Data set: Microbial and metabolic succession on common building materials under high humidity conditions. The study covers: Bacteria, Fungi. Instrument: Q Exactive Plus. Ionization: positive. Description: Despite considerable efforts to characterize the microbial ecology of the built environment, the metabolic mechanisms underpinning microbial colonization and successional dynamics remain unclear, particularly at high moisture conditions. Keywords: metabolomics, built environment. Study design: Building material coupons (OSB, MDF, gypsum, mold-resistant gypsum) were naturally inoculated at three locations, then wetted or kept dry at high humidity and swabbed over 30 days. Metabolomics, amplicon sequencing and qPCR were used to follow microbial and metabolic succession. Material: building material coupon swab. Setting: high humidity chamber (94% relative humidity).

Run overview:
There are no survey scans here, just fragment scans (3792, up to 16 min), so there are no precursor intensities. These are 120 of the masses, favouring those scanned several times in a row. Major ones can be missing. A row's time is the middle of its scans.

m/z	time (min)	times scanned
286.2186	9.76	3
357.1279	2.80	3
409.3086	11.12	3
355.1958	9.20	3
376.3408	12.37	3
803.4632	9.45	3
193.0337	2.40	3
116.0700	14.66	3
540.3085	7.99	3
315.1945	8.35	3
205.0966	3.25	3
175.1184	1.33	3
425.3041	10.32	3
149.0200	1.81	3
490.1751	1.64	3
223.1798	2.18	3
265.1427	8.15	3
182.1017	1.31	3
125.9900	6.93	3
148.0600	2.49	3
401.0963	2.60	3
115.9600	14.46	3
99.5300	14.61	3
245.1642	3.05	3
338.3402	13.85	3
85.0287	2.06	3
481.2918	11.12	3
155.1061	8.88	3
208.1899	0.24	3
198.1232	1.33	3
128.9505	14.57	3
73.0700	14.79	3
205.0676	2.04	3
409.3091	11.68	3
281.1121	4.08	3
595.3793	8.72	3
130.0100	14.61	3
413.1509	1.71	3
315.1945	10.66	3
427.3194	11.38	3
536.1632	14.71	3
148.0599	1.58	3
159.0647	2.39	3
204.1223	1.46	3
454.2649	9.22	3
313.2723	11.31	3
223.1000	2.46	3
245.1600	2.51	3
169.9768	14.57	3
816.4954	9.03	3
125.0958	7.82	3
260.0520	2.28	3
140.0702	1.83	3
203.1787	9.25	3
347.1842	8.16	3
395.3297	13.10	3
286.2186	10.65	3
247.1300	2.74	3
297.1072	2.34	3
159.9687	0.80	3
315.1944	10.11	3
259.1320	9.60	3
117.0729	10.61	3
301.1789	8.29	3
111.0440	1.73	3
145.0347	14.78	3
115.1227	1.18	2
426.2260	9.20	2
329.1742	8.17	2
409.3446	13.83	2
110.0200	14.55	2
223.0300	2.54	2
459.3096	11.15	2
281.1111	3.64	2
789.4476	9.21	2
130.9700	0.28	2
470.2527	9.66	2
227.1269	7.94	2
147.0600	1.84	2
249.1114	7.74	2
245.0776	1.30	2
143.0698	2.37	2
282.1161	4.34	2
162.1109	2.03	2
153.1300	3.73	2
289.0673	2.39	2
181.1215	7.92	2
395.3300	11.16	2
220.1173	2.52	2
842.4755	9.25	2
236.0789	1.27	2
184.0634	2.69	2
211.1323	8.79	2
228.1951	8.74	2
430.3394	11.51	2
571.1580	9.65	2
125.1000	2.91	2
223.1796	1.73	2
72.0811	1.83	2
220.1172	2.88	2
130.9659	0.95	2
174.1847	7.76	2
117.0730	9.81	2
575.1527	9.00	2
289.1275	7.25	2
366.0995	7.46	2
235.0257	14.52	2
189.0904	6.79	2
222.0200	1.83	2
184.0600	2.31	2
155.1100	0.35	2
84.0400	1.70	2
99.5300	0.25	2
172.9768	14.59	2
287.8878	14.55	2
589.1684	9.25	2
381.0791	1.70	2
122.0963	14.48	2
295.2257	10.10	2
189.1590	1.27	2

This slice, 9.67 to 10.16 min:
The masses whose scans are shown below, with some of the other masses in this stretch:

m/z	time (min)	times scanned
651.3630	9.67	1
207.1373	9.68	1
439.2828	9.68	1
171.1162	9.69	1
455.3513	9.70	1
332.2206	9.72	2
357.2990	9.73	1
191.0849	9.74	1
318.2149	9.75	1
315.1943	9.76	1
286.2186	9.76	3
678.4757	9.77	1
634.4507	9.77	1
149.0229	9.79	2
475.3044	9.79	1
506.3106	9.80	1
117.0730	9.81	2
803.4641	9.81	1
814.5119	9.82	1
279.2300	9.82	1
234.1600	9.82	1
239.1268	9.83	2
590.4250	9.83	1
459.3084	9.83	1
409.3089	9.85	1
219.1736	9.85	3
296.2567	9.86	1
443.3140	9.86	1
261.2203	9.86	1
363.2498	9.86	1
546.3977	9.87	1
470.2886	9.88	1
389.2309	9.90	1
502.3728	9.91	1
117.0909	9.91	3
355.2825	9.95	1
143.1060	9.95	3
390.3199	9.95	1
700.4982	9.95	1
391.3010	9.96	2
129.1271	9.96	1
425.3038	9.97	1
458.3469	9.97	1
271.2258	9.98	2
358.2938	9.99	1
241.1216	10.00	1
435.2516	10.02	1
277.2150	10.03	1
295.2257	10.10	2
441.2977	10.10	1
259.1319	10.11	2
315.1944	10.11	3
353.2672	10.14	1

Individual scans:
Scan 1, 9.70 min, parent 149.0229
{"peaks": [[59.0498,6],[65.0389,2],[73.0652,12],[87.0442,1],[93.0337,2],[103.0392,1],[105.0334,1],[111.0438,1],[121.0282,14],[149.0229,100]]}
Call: Ion formula C8H5O3+; adduct and structure open.
Peaks:
- 65.0389 C5H5+ (loss of C3O3)
- 93.0337 C6H5O+ (loss of C2O2)
- 105.0334 C7H5O+ (loss of CO2)
- 121.0282 C7H5O2+ (loss of CO)
- 149.0229 precursor

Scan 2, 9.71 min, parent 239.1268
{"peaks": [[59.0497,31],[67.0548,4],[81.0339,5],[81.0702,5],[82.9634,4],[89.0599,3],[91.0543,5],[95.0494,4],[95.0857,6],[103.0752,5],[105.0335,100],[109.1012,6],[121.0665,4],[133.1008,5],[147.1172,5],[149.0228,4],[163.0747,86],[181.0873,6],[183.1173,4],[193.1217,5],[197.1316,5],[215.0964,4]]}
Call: C13H19O4+; most likely C13H18O4 as [M+H]+. No structure assigned.
Chance of each structure for C13H18O4 [M+H]+:
- 2-[2-(2-methoxyethoxy)ethoxy]-1-phenylethanone, COCCOCCOCC(=O)c1ccccc1, p=0.14
- 1-(2-hydroxypropoxy)propan-2-yl benzoate, CC(O)COCC(C)OC(=O)c1ccccc1, p=0.09
- other, p=0.77
Peaks:
- 59.0497 C3H7O+
- 67.0548 C5H7+
- 81.0339 C5H5O+
- 81.0702 C6H9+
- 91.0543 C7H7+
- 95.0857 C7H11+
- 103.0752 C5H11O2+
- 105.0335 C7H5O+
- 109.1012 C8H13+
- 133.1008 C10H13+
- 147.1172 C11H15+ (loss of C2H4O4)
- 163.0747 C10H11O2+ (loss of C3H8O2)
- 193.1217 C12H17O2+ (loss of CH2O2)

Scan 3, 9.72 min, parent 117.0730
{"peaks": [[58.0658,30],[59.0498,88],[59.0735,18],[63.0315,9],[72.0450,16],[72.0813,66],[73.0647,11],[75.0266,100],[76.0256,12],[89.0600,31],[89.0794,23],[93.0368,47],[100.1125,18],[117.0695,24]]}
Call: Mass differences fit CO to 89.0794, C3H6 to 75.0266. No confident formula. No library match.

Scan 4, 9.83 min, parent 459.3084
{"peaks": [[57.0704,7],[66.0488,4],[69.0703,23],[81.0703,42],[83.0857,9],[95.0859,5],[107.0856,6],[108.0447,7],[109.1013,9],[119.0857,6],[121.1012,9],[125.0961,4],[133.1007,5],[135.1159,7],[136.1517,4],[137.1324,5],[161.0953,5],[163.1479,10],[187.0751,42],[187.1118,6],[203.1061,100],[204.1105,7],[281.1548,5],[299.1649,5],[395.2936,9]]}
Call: Ion formula C28H43O5+; adduct and structure open.
Peaks:
- 57.0704 C4H9+
- 69.0703 C5H9+
- 81.0703 C6H9+
- 83.0857 C6H11+
- 95.0859 C7H11+
- 107.0856 C8H11+
- 109.1013 C8H13+
- 119.0857 C9H11+
- 121.1012 C9H13+
- 125.0961 C8H13O+
- 133.1007 C10H13+
- 135.1159 C10H15+
- 137.1324 C10H17+
- 161.0953 C11H13O+
- 163.1479 C12H19+
- 187.0751 C12H11O2+
- 187.1118 C13H15O+
- 203.1061 C13H15O2+
- 299.1649 C19H23O3+
- 395.2936 C27H39O2+ (loss of CH2O2 + H2O)

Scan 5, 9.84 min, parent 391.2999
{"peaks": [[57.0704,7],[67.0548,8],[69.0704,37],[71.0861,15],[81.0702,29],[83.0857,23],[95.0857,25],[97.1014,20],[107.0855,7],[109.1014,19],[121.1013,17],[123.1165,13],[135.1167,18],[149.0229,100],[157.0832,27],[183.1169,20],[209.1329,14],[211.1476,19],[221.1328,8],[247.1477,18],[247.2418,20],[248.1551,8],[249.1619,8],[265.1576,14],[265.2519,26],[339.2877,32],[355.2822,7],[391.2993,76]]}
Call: Low-mass fragments fit 135.1167 C10H15+, 123.1165 C9H15+, 121.1013 C9H13+, 109.1014 C8H13+, 107.0855 C8H11+, 97.1014 C7H13+, 95.0857 C7H11+, 83.0857 C6H11+, 81.0702 C6H9+, 71.0861 C5H11+, 69.0704 C5H9+, 67.0548 C5H7+, 57.0704 C4H9+. No confident formula. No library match.

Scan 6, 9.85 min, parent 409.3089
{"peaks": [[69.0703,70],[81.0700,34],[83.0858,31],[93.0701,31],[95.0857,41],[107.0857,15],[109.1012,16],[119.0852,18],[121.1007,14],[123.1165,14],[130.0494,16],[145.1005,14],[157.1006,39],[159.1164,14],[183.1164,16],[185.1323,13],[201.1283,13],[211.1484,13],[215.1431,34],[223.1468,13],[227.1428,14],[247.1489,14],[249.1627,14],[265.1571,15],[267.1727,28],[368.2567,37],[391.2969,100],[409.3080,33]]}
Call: Tentative composition C28H41O2+.
Chance of each structure:
- Ganodermaside B, CC(C)C(C)C=CC(C)C1CC(O)C2=C3C=CC4=CC(=O)CCC4(C)C3CCC21C as [M+H]+, p=0.21
- 5,8-Epidioxyergosta-6,9(11),22-trien-3-ol, CC(C)C(C)C=CC(C)C1CCC2C34C=CC5(CC(O)CCC5(C)C3=CCC12C)OO4 as [M+H-H2O]+, p=0.08
- CC(C)C(C)C=CC(C)(O)C1CCC2=C3C=CC4=CC(=O)CCC4(C)C3CCC21C as [M+H]+, p=0.06
- 23r-hydroxy-(20z,24r)-ergosta-4,6,8(14),20(22)-tetraen3-one, CC(=CC(O)C(C)C(C)C)C1CCC2=C3C=CC4=CC(=O)CCC4(C)C3CCC21C as [M+H]+, p=0.05
- other, p=0.60
Peaks:
- 69.0703 C5H9+
- 81.0700 C6H9+
- 83.0858 C6H11+
- 93.0701 C7H9+
- 95.0857 C7H11+
- 107.0857 C8H11+
- 109.1012 C8H13+
- 119.0852 C9H11+
- 121.1007 C9H13+
- 123.1165 C9H15+
- 145.1005 C11H13+
- 157.1006 C12H13+
- 159.1164 C12H15+
- 183.1164 C14H15+
- 185.1323 C14H17+
- 211.1484 C16H19+
- 215.1431 C15H19O+
- 227.1428 C16H19O+
- 249.1627 C19H21+
- 409.3080 precursor

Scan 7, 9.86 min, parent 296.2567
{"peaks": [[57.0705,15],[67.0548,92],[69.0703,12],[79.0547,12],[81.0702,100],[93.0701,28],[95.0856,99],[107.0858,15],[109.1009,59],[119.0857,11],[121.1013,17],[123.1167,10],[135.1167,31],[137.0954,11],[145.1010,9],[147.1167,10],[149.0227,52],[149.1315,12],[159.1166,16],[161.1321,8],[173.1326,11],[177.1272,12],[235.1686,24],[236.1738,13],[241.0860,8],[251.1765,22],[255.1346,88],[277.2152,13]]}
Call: Ion formula C18H34NO2+; adduct and structure open. Likely class: Fatty Acyls.
Peaks:
- 57.0705 C4H9+
- 67.0548 C5H7+
- 69.0703 C5H9+
- 79.0547 C6H7+
- 81.0702 C6H9+
- 93.0701 C7H9+
- 95.0856 C7H11+
- 107.0858 C8H11+
- 109.1009 C8H13+
- 119.0857 C9H11+
- 121.1013 C9H13+
- 123.1167 C9H15+
- 135.1167 C10H15+
- 137.0954 C9H13O+
- 145.1010 C11H13+
- 147.1167 C11H15+
- 149.1315 C11H17+
- 159.1166 C12H15+
- 161.1321 C12H17+

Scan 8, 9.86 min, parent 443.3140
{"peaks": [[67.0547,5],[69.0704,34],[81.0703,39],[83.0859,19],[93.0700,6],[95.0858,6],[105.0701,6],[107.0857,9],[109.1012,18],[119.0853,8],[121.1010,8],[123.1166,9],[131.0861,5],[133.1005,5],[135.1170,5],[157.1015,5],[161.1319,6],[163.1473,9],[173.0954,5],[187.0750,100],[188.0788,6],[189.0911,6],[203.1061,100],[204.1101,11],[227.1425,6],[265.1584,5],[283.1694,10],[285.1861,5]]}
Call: Ion formula C28H43O4+; adduct and structure open.
Peaks:
- 67.0547 C5H7+
- 69.0704 C5H9+
- 81.0703 C6H9+
- 83.0859 C6H11+
- 93.0700 C7H9+
- 95.0858 C7H11+
- 105.0701 C8H9+
- 107.0857 C8H11+
- 109.1012 C8H13+
- 119.0853 C9H11+
- 121.1010 C9H13+
- 123.1166 C9H15+
- 131.0861 C10H11+
- 133.1005 C10H13+
- 135.1170 C10H15+
- 157.1015 C12H13+
- 161.1319 C12H17+
- 163.1473 C12H19+
- 173.0954 C12H13O+
- 187.0750 C12H11O2+
- 189.0911 C12H13O2+
- 203.1061 C13H15O2+
- 227.1425 C16H19O+
- 283.1694 C19H23O2+

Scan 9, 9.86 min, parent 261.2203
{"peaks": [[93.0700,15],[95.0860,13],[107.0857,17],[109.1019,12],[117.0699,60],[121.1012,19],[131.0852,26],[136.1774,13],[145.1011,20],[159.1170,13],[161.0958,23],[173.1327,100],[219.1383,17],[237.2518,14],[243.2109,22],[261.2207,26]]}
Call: Ion formula C18H29O+; adduct and structure open.
Peaks:
- 93.0700 C7H9+
- 95.0860 C7H11+
- 107.0857 C8H11+
- 109.1019 C8H13+
- 117.0699 C9H9+
- 121.1012 C9H13+
- 131.0852 C10H11+
- 145.1011 C11H13+
- 159.1170 C12H15+
- 161.0958 C11H13O+
- 173.1327 C13H17+ (loss of C5H12O)
- 243.2109 C18H27+ (loss of H2O)
- 261.2207 precursor

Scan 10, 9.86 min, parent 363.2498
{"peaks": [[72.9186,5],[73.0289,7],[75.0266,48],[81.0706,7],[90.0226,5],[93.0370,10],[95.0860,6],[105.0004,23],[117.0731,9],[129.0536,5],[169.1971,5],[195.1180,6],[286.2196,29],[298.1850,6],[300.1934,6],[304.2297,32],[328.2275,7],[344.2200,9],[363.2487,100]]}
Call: Low-mass fragments fit 95.0860 C7H11+, 73.0289 C3H5O2+. No confident formula. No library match.

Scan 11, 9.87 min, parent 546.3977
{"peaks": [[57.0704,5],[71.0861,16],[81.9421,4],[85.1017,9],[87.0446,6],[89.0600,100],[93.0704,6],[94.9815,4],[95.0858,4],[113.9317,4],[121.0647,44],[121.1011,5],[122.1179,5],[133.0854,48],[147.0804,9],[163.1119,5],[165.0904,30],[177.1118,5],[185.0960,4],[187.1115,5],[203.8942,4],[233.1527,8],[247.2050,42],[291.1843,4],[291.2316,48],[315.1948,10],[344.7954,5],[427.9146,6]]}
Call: C29H56NO8+; most likely C29H52O8 as [M+NH4]+. No structure assigned. Likely class: Phenol ethers.
Chance of each structure for C29H52O8 [M+NH4]+:
- CCCCCCCCCc1ccc(OCCOCCOCCOCCOCCOCCOCCO)cc1, p=0.49
- CCCCCCC(C)(C)c1ccc(OCCOCCOCCOCCOCCOCCOCCO)cc1, p=0.06
- CCC(C)CCC(CC)c1ccc(OCCOCCOCCOCCOCCOCCOCCO)cc1, p=0.05
- CC(C)CCCCCCc1ccc(OCCOCCOCCOCCOCCOCCOCCO)cc1, p=0.03
- other, p=0.37
Peaks:
- 57.0704 C4H9+
- 71.0861 C5H11+
- 85.1017 C6H13+
- 87.0446 C4H7O2+
- 93.0704 C7H9+
- 95.0858 C7H11+
- 121.0647 C8H9O+
- 121.1011 C9H13+
- 147.0804 C10H11O+
- 163.1119 C11H15O+
- 165.0904 C10H13O2+
- 185.0960 C13H13O+
- 187.1115 C13H15O+
- 233.1527 C15H21O2+
- 247.2050 C17H27O+
- 291.2316 C19H31O2+

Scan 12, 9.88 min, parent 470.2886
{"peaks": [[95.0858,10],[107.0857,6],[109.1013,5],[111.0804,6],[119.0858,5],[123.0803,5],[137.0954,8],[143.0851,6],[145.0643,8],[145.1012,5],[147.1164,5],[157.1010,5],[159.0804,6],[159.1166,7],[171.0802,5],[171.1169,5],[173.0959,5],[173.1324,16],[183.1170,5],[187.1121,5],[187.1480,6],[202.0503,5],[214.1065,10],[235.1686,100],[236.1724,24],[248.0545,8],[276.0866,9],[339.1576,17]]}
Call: Tentative composition C28H40NO5+.
Chance of each structure for C28H36O5 [M+NH4]+:
- Nimonol, CC(=O)OC1C(O)C2C(C)(C)C(=O)C=CC2(C)C2CCC3(C)C(=CCC3c3ccoc3)C12C, p=0.14
- other, p=0.86
Peaks:
- 95.0858 C7H11+
- 107.0857 C8H11+
- 109.1013 C8H13+
- 111.0804 C7H11O+
- 119.0858 C9H11+
- 123.0803 C8H11O+
- 137.0954 C9H13O+
- 143.0851 C11H11+
- 145.0643 C10H9O+
- 145.1012 C11H13+
- 147.1164 C11H15+
- 157.1010 C12H13+
- 159.0804 C11H11O+
- 159.1166 C12H15+
- 171.0802 C12H11O+
- 171.1169 C13H15+
- 173.0959 C12H13O+
- 173.1324 C13H17+
- 183.1170 C14H15+
- 187.1121 C13H15O+
- 187.1480 C14H19+
- 202.0503 C11H8NO3+
- 214.1065 C10H16NO4+
- 235.1686 C15H23O2+
- 248.0545 C12H10NO5+
- 276.0866 C14H14NO5+
- 339.1576 C21H23O4+

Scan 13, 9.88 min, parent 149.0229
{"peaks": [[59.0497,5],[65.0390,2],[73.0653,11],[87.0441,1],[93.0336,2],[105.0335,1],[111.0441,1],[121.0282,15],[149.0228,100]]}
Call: Ion formula C8H5O3+; adduct and structure open. Possibly formed in the source.
Peaks:
- 65.0390 C5H5+ (loss of C3O3)
- 93.0336 C6H5O+ (loss of C2O2)
- 105.0335 C7H5O+ (loss of CO2)
- 121.0282 C7H5O2+ (loss of CO)
- 149.0228 precursor

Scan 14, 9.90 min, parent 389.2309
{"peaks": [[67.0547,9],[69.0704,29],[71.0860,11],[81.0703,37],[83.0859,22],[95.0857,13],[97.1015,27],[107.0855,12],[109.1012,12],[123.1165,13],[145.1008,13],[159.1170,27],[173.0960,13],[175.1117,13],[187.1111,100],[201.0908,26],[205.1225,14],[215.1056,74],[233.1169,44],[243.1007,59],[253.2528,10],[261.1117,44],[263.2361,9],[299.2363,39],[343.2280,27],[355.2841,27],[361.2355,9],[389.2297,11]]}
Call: Ion formula C23H33O5+; adduct and structure open.
Peaks:
- 67.0547 C5H7+
- 69.0704 C5H9+
- 71.0860 C5H11+
- 81.0703 C6H9+
- 83.0859 C6H11+
- 95.0857 C7H11+
- 97.1015 C7H13+
- 107.0855 C8H11+
- 109.1012 C8H13+
- 123.1165 C9H15+
- 145.1008 C11H13+
- 159.1170 C12H15+
- 173.0960 C12H13O+
- 175.1117 C12H15O+
- 187.1111 C13H15O+
- 201.0908 C13H13O2+
- 205.1225 C13H17O2+
- 215.1056 C14H15O2+
- 233.1169 C14H17O3+
- 243.1007 C15H15O3+
- 261.1117 C15H17O4+
- 299.2363 C21H31O+ (loss of C2H2O4)
- 389.2297 precursor

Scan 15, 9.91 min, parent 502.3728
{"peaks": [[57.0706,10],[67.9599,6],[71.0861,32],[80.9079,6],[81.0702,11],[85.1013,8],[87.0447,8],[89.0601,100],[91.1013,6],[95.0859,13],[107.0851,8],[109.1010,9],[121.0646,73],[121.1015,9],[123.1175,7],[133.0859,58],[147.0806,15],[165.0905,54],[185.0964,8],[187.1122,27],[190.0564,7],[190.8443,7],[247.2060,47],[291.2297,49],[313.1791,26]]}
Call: [M+NH4]+ of C27H48O7; a weak lead is CCCCCCCCCc1ccc(OCCOCCOCCOCCOCCOCCO)cc1 or something close to it. Likely class: Phenol ethers.
Chance of each structure for C27H48O7 [M+NH4]+:
- CCCCCCCCCc1ccc(OCCOCCOCCOCCOCCOCCO)cc1, p=0.41
- CCCCCCC(C)(C)c1ccc(OCCOCCOCCOCCOCCOCCO)cc1, p=0.15
- CCCCCCCCCc1ccccc1OCCOCCOCCOCCOCCOCCO, p=0.05
- other, p=0.39
Peaks:
- 57.0706 C4H9+
- 71.0861 C5H11+
- 81.0702 C6H9+
- 85.1013 C6H13+
- 87.0447 C4H7O2+
- 95.0859 C7H11+
- 107.0851 C8H11+
- 109.1010 C8H13+
- 121.0646 C8H9O+
- 121.1015 C9H13+
- 123.1175 C9H15+
- 147.0806 C10H11O+
- 165.0905 C10H13O2+
- 185.0964 C13H13O+
- 187.1122 C13H15O+
- 247.2060 C17H27O+

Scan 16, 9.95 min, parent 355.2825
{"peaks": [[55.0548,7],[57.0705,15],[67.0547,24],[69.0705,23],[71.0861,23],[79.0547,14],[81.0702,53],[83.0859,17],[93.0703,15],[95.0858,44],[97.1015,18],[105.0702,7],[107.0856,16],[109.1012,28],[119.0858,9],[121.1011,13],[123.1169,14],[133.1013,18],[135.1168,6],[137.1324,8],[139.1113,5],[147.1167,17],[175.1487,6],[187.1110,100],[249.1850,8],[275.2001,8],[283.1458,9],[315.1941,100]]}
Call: C21H39O4+; most likely C21H38O4 as [M+H]+. No structure assigned.
Peaks:
- 55.0548 C4H7+
- 57.0705 C4H9+
- 67.0547 C5H7+
- 69.0705 C5H9+
- 71.0861 C5H11+
- 79.0547 C6H7+
- 81.0702 C6H9+
- 83.0859 C6H11+
- 93.0703 C7H9+
- 95.0858 C7H11+
- 97.1015 C7H13+
- 105.0702 C8H9+
- 107.0856 C8H11+
- 109.1012 C8H13+
- 119.0858 C9H11+
- 121.1011 C9H13+
- 123.1169 C9H15+
- 133.1013 C10H13+
- 135.1168 C10H15+
- 137.1324 C10H17+
- 139.1113 C9H15O+
- 147.1167 C11H15+
- 175.1487 C13H19+
- 187.1110 C13H15O+
- 275.2001 C18H27O2+

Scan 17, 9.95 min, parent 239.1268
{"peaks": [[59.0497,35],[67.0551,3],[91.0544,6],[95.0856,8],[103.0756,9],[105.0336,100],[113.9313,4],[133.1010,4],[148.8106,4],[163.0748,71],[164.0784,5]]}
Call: C13H19O4+; most likely C13H18O4 as [M+H]+. No structure assigned.
Chance of each structure for C13H18O4 [M+H]+:
- 2-[2-(2-methoxyethoxy)ethoxy]-1-phenylethanone, COCCOCCOCC(=O)c1ccccc1, p=0.14
- 1-(2-hydroxypropoxy)propan-2-yl benzoate, CC(O)COCC(C)OC(=O)c1ccccc1, p=0.09
- other, p=0.77
Peaks:
- 59.0497 C3H7O+
- 91.0544 C7H7+
- 95.0856 C7H11+
- 103.0756 C5H11O2+
- 105.0336 C7H5O+
- 133.1010 C10H13+
- 163.0748 C10H11O2+ (loss of C3H8O2)

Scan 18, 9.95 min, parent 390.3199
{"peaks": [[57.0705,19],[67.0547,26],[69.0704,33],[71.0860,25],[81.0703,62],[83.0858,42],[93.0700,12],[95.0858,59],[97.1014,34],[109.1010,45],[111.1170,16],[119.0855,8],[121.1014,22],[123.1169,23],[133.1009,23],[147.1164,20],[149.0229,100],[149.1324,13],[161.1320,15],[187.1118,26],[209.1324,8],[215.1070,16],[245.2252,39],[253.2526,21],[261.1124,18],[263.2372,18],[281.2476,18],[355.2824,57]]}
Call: C21H44NO5+; most likely C21H40O5 as [M+NH4]+. No structure assigned.
Peaks:
- 57.0705 C4H9+
- 67.0547 C5H7+
- 69.0704 C5H9+
- 71.0860 C5H11+
- 81.0703 C6H9+
- 83.0858 C6H11+
- 93.0700 C7H9+
- 95.0858 C7H11+
- 97.1014 C7H13+
- 109.1010 C8H13+
- 111.1170 C8H15+
- 119.0855 C9H11+
- 121.1014 C9H13+
- 123.1169 C9H15+
- 133.1009 C10H13+
- 147.1164 C11H15+
- 149.1324 C11H17+
- 161.1320 C12H17+
- 187.1118 C13H15O+
- 245.2252 C18H29+
- 253.2526 C17H33O+
- 263.2372 C18H31O+
- 281.2476 C18H33O2+

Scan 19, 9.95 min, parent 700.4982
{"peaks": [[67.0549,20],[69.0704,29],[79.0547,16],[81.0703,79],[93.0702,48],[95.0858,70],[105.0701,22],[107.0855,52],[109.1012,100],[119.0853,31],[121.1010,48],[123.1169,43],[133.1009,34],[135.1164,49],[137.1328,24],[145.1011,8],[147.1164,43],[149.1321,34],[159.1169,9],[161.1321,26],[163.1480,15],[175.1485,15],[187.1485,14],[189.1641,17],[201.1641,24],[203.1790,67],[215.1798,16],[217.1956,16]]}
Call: C38H70NO10+; most likely C38H66O10 as [M+NH4]+. No structure assigned. Likely class: Prenol lipids.
Peaks:
- 67.0549 C5H7+
- 69.0704 C5H9+
- 79.0547 C6H7+
- 81.0703 C6H9+
- 93.0702 C7H9+
- 95.0858 C7H11+
- 105.0701 C8H9+
- 107.0855 C8H11+
- 109.1012 C8H13+
- 119.0853 C9H11+
- 121.1010 C9H13+
- 123.1169 C9H15+
- 133.1009 C10H13+
- 135.1164 C10H15+
- 137.1328 C10H17+
- 145.1011 C11H13+
- 147.1164 C11H15+
- 149.1321 C11H17+
- 159.1169 C12H15+
- 161.1321 C12H17+
- 163.1480 C12H19+
- 175.1485 C13H19+
- 187.1485 C14H19+
- 189.1641 C14H21+
- 201.1641 C15H21+
- 203.1790 C15H23+
- 215.1798 C16H23+
- 217.1956 C16H25+

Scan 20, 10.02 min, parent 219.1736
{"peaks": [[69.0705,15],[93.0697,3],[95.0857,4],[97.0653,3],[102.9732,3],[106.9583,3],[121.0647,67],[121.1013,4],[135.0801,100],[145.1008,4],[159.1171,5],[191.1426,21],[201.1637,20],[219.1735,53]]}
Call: Ion formula C15H23O+; adduct and structure open.
Peaks:
- 69.0705 C5H9+
- 121.0647 C8H9O+ (loss of C7H14)
- 135.0801 C9H11O+ (loss of C6H12)
- 159.1171 C12H15+ (loss of C3H8O)
- 191.1426 C13H19O+ (loss of C2H4)
- 201.1637 C15H21+ (loss of H2O)
- 219.1735 precursor

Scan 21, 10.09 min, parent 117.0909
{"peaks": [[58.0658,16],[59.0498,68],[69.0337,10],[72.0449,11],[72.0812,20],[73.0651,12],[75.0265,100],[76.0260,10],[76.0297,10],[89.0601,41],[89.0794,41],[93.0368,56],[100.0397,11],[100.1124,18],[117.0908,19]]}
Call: Ion formula C6H13O2+; adduct and structure open. A better scan would help confirm this. Some main peaks are unassigned, so the spectrum may be mixed.

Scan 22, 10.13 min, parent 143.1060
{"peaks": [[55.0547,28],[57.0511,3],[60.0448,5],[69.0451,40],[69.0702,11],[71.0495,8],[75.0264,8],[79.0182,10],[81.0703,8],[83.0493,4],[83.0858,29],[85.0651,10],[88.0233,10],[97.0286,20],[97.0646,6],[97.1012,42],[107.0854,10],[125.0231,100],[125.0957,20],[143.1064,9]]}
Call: C8H15O2+; most likely C8H14O2 as [M+H]+. No structure assigned.

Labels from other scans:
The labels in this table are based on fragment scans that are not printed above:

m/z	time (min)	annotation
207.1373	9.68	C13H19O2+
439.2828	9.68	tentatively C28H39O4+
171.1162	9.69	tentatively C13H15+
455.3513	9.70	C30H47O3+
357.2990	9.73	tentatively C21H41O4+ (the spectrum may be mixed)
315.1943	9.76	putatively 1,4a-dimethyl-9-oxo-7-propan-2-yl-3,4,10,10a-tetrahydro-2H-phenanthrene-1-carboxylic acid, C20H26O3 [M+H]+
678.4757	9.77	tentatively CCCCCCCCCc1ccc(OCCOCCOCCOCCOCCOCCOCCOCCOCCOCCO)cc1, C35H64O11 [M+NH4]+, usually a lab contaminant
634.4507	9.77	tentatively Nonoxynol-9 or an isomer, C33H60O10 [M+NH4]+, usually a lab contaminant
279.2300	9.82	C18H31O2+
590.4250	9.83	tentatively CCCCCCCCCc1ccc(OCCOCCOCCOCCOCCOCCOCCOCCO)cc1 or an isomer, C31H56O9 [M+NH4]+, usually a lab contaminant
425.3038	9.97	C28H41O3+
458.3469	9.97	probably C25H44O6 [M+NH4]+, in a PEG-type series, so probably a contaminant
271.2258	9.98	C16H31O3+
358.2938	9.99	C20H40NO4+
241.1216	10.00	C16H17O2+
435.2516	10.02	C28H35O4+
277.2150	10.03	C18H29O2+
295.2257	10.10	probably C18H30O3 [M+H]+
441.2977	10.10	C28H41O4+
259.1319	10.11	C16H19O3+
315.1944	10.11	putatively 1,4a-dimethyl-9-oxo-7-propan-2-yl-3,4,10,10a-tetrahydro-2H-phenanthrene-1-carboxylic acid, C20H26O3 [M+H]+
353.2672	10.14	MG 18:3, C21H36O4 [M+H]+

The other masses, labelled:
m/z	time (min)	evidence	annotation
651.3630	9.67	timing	probably [2M+Na]+ of the molecule that gives 315.1943 (C20H26O3)
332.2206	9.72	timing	probably [M+NH4]+ of the molecule that gives 315.1943 (C20H26O3)
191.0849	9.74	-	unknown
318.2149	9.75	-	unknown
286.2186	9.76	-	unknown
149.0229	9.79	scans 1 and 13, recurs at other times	C8H5O3+ (perhaps background, or a peak's tail)
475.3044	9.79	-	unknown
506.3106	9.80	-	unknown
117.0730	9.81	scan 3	unknown
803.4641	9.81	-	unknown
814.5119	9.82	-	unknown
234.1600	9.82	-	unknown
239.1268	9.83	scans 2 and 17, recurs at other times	probably C13H18O4 [M+H]+ (perhaps background, or a peak's tail)
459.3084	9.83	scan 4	C28H43O5+
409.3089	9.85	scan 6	tentatively C28H41O2+
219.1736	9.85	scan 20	C15H23O+
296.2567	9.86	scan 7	C18H34NO2+
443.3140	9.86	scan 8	C28H43O4+
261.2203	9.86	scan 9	C18H29O+
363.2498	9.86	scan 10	unknown
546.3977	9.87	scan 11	probably C29H52O8 [M+NH4]+, in a PEG-type series, so probably a contaminant
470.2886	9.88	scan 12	tentatively C28H40NO5+
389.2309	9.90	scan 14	C23H33O5+
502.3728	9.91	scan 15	tentatively CCCCCCCCCc1ccc(OCCOCCOCCOCCOCCOCCO)cc1 or an isomer, C27H48O7 [M+NH4]+, usually a lab contaminant
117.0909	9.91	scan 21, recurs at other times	probably C6H13O2+ (the spectrum may be mixed) (perhaps background, or a peak's tail)
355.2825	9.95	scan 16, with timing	probably [M+H-H2O]+ of the molecule that gives 390.3199 (C21H40O5)
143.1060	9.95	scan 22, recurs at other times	probably C8H14O2 [M+H]+ (perhaps background, or a peak's tail)
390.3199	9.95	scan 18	probably C21H40O5 [M+NH4]+
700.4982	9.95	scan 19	probably C38H66O10 [M+NH4]+
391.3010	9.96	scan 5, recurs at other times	unknown (perhaps background, or a peak's tail)
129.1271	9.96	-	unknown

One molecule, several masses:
- At 9.76 min, 3 masses probably come from one molecule, putatively 1,4a-dimethyl-9-oxo-7-propan-2-yl-3,4,10,10a-tetrahydro-2H-phenanthrene-1-carboxylic acid (C20H26O3): 315.1943 [M+H]+, 332.2206 [M+NH4]+ and 651.3630 [2M+Na]+.
- At 9.95 min, 2 masses probably come from one molecule, C21H40O5: 390.3199 [M+NH4]+ and 355.2825 [M+H-H2O]+.